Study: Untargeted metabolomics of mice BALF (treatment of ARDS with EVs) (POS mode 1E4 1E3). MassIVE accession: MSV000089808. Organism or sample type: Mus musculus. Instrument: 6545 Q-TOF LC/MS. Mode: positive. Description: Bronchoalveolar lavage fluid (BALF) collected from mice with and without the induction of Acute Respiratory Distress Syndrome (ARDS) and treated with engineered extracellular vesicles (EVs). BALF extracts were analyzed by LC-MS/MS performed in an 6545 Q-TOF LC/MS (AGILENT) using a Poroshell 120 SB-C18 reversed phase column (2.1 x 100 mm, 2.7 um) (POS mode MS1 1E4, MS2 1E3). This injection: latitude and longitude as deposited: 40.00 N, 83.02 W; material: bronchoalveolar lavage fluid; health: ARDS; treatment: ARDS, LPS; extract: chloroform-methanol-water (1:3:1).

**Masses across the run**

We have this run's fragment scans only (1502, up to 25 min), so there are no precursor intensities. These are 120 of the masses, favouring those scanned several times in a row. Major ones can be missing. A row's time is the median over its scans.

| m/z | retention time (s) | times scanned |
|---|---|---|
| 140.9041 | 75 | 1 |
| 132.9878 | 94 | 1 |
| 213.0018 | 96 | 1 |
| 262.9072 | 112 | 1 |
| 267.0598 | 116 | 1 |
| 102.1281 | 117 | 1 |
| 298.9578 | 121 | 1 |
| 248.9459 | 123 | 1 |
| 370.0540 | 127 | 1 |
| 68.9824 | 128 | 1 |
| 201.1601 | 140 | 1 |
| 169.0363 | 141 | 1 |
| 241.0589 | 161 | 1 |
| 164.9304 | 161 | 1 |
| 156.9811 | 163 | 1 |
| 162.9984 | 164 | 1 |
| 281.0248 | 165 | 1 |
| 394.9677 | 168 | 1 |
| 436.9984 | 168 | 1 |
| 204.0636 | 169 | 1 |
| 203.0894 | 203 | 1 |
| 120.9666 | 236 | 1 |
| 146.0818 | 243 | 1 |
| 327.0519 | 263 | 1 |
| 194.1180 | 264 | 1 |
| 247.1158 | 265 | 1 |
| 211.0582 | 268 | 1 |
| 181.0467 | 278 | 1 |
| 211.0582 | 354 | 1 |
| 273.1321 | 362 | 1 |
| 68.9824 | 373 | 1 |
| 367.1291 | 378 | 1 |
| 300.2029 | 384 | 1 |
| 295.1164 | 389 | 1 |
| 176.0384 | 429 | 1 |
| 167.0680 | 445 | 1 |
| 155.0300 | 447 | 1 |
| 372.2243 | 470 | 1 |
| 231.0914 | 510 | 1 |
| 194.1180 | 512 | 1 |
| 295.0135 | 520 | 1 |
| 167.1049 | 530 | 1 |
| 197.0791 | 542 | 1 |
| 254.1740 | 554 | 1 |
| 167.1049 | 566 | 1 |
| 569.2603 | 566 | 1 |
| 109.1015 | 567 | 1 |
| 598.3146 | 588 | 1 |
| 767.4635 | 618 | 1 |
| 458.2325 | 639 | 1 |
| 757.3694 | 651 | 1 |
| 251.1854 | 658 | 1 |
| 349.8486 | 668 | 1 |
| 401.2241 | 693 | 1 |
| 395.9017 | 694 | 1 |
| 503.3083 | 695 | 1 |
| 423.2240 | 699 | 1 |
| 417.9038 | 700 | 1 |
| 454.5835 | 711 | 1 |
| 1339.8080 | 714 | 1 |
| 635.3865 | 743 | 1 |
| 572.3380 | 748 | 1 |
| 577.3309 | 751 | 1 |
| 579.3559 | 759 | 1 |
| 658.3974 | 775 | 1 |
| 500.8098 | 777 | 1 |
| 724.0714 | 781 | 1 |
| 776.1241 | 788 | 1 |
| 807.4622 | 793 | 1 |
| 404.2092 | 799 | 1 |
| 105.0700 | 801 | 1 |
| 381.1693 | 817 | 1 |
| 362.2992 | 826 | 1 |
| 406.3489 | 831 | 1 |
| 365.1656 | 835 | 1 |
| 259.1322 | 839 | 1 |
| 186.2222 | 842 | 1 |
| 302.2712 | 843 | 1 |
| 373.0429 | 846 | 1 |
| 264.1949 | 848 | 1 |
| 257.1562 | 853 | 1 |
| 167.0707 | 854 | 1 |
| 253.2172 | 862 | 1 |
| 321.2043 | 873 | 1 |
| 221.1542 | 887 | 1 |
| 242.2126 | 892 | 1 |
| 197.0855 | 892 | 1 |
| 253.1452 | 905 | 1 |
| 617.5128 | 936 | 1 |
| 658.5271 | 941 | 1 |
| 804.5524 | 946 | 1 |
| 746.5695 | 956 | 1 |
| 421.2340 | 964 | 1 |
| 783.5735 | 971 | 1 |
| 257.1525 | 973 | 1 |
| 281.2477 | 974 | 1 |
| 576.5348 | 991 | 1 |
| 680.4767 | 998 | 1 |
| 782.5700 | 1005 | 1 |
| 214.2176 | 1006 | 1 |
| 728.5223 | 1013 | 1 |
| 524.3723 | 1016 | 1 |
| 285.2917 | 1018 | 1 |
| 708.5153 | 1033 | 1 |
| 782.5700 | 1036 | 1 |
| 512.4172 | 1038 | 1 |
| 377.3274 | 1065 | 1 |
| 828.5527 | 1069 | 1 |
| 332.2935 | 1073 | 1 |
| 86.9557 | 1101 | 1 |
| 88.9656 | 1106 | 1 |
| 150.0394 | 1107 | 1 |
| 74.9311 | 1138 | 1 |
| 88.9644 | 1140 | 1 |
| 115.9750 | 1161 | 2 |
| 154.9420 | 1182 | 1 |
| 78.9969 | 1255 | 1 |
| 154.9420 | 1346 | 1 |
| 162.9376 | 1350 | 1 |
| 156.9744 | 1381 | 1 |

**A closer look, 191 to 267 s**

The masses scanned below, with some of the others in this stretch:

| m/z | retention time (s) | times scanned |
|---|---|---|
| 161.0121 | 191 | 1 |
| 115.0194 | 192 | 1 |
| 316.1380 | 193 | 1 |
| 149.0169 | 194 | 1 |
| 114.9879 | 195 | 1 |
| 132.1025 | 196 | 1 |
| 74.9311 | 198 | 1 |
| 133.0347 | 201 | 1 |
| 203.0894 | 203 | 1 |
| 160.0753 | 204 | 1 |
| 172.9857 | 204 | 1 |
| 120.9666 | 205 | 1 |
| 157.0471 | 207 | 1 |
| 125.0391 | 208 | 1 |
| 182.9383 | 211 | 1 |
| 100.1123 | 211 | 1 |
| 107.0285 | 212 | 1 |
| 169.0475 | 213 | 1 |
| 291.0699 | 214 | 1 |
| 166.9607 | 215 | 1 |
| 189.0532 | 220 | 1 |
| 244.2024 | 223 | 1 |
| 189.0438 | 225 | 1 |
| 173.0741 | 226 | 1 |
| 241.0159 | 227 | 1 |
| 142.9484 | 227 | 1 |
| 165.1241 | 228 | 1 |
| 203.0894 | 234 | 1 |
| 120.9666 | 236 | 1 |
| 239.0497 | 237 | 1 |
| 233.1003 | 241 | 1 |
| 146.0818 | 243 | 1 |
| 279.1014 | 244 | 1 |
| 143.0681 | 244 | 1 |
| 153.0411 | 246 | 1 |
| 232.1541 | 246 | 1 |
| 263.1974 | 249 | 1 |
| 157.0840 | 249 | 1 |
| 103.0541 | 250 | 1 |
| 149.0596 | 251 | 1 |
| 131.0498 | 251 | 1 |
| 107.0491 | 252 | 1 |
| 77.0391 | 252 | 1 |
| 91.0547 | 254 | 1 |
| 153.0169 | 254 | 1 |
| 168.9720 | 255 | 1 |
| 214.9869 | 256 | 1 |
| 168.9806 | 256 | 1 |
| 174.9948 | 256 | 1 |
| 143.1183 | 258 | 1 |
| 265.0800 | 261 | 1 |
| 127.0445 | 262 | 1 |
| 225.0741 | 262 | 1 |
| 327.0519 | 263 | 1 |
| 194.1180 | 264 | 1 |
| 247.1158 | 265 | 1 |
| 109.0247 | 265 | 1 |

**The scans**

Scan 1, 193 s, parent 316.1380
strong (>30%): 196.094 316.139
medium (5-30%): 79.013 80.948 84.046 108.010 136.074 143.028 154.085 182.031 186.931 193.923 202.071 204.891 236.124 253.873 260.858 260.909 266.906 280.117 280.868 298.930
Composition C12H23NNaO7+; not identified further. This ion alone may not settle the call.

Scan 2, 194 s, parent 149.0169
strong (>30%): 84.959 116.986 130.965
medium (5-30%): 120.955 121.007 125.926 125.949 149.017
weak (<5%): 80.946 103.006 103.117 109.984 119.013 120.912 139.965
Reads as inorganic or metal-containing ion. Estimated probability 0.80.

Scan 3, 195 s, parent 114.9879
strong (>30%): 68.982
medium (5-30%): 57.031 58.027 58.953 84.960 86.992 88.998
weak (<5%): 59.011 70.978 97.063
Reads as inorganic or metal-containing ion. Estimated probability 0.80.

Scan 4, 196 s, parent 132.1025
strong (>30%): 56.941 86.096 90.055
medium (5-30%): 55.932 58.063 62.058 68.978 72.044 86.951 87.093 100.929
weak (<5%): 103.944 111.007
Ion C6H14NO2+, likely [M+H]+ of C6H13NO2; structure open. Estimated probability 0.99.
Assigned peaks: 90.055 C3H8NO2+ (C3H6 lost) | 86.096 C5H12N+ (CH2O2 lost) | 72.044 C3H6NO+ (C3H8O lost)

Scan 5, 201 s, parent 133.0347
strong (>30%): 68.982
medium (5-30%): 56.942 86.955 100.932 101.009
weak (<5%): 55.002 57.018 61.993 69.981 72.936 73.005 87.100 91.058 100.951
Likely magnesium adduct ion: MgC3H9O4+. Estimated probability 0.74.

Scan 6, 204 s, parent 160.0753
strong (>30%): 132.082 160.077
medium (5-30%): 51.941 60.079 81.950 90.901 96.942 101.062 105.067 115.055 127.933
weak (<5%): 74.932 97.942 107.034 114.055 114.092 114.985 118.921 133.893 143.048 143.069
Ion C10H10NO+, likely [M+H]+ of C10H9NO; structure open.

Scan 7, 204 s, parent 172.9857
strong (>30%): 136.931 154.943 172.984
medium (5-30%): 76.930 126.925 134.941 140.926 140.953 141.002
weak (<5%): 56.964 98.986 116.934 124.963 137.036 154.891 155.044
Reads as inorganic or metal-containing ion. Estimated probability 0.80.

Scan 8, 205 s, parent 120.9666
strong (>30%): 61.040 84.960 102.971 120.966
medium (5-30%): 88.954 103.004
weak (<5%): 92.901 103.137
Reads as inorganic or metal-containing ion. Estimated probability 0.80.

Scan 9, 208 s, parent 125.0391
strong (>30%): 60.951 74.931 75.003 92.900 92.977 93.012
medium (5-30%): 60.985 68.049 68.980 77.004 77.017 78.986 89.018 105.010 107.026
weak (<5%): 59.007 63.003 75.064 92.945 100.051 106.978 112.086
Likely aluminium adduct ion: AlC2H10O4+. This scan alone may not settle the call. Estimated probability 0.78.

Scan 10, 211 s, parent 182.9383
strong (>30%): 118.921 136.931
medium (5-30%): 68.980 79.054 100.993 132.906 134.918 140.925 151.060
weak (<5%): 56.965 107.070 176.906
Reads as inorganic or metal-containing ion. Estimated probability 0.80.

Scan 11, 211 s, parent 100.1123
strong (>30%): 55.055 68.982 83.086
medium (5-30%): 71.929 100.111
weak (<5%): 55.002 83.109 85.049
Composition C6H14N+; not identified further. This scan alone may not settle the call. Estimated probability 0.98.
Assigned peaks: 100.111 precursor | 83.086 C6H11+ (NH3 lost) | 55.055 C4H7+ (C2H7N lost)

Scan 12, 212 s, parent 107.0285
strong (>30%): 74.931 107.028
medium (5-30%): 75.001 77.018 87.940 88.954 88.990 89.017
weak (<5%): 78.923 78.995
Precursor loses H2O to 89.017, CH2O to 77.018, CH4O to 75.001. No confident formula. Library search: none.

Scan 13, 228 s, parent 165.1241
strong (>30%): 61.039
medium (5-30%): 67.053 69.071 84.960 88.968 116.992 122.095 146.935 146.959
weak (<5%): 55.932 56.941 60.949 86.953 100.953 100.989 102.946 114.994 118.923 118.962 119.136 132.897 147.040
Best ion formula, uncertain: C6H17N2O3+. Estimated probability 0.76.
Assigned peaks: 69.071 C5H9+ | 67.053 C5H7+

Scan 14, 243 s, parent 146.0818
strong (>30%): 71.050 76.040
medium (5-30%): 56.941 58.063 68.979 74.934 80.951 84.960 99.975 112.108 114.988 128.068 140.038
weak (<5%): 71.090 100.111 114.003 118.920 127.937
Tentatively N-Isobutyrylglycine, CC(C)C(=O)NCC(=O)O (C6H11NO3, [M+H]+). This scan alone may not settle the call. Estimated probability 0.61.
Assigned peaks: 76.040 C2H6NO2+ (C4H6O lost) | 71.050 C4H7O+ (C2H5NO2 lost)
Candidates for C6H11NO3 [M+H]+, with the chance of each: N-Isobutyrylglycine, CC(C)C(=O)NCC(=O)O, p=61% | N-butyrylglycine, CCCC(=O)NCC(=O)O, p=10% | something else, p=29%

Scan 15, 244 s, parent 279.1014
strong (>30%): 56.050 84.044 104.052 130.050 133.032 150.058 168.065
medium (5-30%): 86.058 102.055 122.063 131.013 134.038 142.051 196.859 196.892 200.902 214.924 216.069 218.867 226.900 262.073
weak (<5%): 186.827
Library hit: gamma-Glutamylmethionine; C10H18N2O5S; [M+H]+; CSCCC(NC(=O)CCC(N)C(=O)O)C(=O)O.
Assigned peaks: 262.073 C10H16NO5S+ (NH3 lost) | 216.069 C9H14NO3S+ (CH5NO2 lost) | 168.065 C8H10NO3+ | 150.058 C5H12NO2S+ (*NC(CCSC)C(=O)O) | 133.032 C5H9O2S+ (*C(CCSC)C(=O)O) | 130.050 C5H8NO3+ (*C(=O)CCC(N)C(=O)O) | 122.063 C4H12NOS+ (C6H7NO4 lost) | 104.052 C4H10NS+ (C6H9NO5 lost) | 102.055 C4H8NO2+ (*CCC(N)C(=O)O) | 84.044 C4H6NO+ (C6H13NO4S lost) | 56.050 C3H6N+

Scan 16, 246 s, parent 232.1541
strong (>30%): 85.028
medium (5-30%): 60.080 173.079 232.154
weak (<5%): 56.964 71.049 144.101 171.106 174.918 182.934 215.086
CAR 4:0, C11H22NO4, [M]+ (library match).
Assigned peaks: 232.154 precursor | 144.101 C7H14NO2+ (C4H8O2 lost) | 85.028 C4H5O2+ (C7H17NO2 lost) | 71.049 C4H7O+ (C7H15NO3 lost) | 60.080 C3H10N+ (C8H12O4 lost)

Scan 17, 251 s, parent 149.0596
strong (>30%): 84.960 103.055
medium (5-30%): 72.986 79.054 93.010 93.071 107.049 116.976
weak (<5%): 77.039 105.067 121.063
Ion C9H9O2+, likely [M+H]+ of C9H8O2; structure open. Some main peaks are unassigned, so the spectrum may be mixed.

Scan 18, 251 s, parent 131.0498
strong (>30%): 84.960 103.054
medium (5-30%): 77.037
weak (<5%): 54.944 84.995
Composition C9H7O+; not identified further. This ion alone may not settle the call. Some main peaks are unassigned, so the spectrum may be mixed.

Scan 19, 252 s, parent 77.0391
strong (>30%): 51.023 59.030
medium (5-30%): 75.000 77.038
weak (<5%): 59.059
Best ion formula, uncertain: C6H5+. This scan alone may not settle the call. Estimated probability 0.86.
Assigned peaks: 77.038 precursor | 51.023 C4H3+ (C2H2 lost)

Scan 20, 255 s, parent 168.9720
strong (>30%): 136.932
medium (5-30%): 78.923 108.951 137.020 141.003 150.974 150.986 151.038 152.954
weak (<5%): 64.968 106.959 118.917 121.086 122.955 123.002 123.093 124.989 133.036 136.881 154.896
Reads as inorganic or metal-containing ion. Estimated probability 0.80.

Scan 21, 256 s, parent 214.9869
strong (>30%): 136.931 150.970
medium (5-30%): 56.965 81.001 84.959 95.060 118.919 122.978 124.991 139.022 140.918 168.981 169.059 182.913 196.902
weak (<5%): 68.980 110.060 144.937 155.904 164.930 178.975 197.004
Precursor loses CH2O2 to 168.981, CH2O2 + H2O to 150.970. No confident formula. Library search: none.

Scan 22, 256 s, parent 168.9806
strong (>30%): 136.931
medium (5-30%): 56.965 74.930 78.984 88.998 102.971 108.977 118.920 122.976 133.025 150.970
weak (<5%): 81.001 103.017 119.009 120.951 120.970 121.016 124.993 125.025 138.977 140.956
Best ion formula, uncertain: C3H5O6S+. Some main peaks are unassigned, so the spectrum may be mixed.

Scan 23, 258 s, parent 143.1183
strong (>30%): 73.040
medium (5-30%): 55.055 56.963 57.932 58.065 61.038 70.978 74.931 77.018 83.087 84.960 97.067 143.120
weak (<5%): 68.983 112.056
Composition C7H15N2O+; not identified further. Estimated probability 0.96.
Assigned peaks: 143.120 precursor | 83.087 C6H11+ (CH4N2O lost) | 73.040 C2H5N2O+ (C5H10 lost) | 58.065 C3H8N+ (C4H7NO lost) | 55.055 C4H7+ (C3H8N2O lost)
Candidates for C7H14N2O [M+H]+, with the chance of each: hex-5-enylurea, C=CCCCCNC(N)=O, p=8% | 4,5-diethyl-4,5-dihydro-1,3-oxazol-2-amine, CCC1N=C(N)OC1CC, p=5% | 5-methyl-4-propyl-4,5-dihydro-1,3-oxazol-2-amine, CCCC1N=C(N)OC1C, p=4% | something else, p=83%

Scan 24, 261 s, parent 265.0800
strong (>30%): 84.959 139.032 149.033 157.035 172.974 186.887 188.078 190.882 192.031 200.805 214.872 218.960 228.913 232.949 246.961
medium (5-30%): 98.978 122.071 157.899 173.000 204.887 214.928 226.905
Best ion formula, uncertain: C10H14N2NaO5+. The call may need more than this one scan. Some main peaks are unassigned, so the spectrum may be mixed.

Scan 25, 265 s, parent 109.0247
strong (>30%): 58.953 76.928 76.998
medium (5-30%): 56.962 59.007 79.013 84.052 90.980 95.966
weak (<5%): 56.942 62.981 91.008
Precursor loses CH2O to 79.013, CH4O to 76.998. No confident formula. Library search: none.

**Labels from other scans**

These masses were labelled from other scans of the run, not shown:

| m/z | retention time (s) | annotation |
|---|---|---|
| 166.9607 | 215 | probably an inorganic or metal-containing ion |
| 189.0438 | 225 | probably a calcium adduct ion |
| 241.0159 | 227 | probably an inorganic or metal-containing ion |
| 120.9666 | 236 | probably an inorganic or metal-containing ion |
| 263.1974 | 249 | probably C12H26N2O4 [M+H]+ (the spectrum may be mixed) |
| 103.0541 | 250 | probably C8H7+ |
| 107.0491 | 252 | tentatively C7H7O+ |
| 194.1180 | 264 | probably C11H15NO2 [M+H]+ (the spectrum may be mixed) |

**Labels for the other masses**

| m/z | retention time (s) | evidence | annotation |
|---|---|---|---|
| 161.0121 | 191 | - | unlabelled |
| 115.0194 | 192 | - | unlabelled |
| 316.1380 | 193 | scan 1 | probably C12H23NNaO7+ |
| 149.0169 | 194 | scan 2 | probably an inorganic or metal-containing ion |
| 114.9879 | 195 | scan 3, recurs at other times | probably an inorganic or metal-containing ion (perhaps background, or a peak's tail) |
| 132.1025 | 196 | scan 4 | probably C6H13NO2 [M+H]+ |
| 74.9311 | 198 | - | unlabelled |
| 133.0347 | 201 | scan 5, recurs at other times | probably a magnesium adduct ion (perhaps background, or a peak's tail) |
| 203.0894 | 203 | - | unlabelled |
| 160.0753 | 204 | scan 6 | probably C10H9NO [M+H]+ |
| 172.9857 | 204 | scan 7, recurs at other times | probably an inorganic or metal-containing ion (perhaps background, or a peak's tail) |
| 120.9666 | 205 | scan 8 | probably an inorganic or metal-containing ion |
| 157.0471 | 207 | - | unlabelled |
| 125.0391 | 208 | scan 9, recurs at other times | probably an aluminium adduct ion (perhaps background, or a peak's tail) |
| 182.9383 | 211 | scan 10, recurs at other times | probably an inorganic or metal-containing ion (perhaps background, or a peak's tail) |
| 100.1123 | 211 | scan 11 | probably C6H14N+ |
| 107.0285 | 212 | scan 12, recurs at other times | unlabelled (perhaps background, or a peak's tail) |
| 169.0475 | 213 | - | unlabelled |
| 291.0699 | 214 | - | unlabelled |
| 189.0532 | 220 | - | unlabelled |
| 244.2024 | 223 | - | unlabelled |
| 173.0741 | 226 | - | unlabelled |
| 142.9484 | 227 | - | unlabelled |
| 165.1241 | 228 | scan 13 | tentatively C6H17N2O3+ |
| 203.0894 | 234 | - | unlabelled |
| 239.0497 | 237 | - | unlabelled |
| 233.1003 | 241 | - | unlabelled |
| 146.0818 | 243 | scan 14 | tentatively N-Isobutyrylglycine, C6H11NO3 [M+H]+ |
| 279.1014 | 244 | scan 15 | putatively gamma-Glutamylmethionine, C10H18N2O5S [M+H]+ |
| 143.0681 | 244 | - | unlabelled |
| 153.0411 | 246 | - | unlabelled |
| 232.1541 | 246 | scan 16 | putatively CAR 4:0, C11H22NO4 [M]+ |
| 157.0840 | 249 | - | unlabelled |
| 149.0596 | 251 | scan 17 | probably C9H8O2 [M+H]+ (the spectrum may be mixed) |
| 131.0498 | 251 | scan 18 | probably C9H7O+ (the spectrum may be mixed) |
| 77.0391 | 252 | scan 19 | tentatively C6H5+ |
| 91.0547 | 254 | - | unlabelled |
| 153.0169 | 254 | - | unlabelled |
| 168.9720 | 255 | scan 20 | probably an inorganic or metal-containing ion |
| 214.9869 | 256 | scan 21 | unlabelled |
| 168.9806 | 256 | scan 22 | tentatively C3H5O6S+ (the spectrum may be mixed) |
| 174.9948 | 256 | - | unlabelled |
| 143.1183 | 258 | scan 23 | C7H15N2O+ |
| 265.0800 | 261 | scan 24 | tentatively C10H14N2NaO5+ (the spectrum may be mixed) |
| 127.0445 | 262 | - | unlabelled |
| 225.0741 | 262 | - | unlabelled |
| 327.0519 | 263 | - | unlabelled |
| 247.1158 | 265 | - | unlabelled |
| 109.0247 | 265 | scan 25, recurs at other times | unlabelled (perhaps background, or a peak's tail) |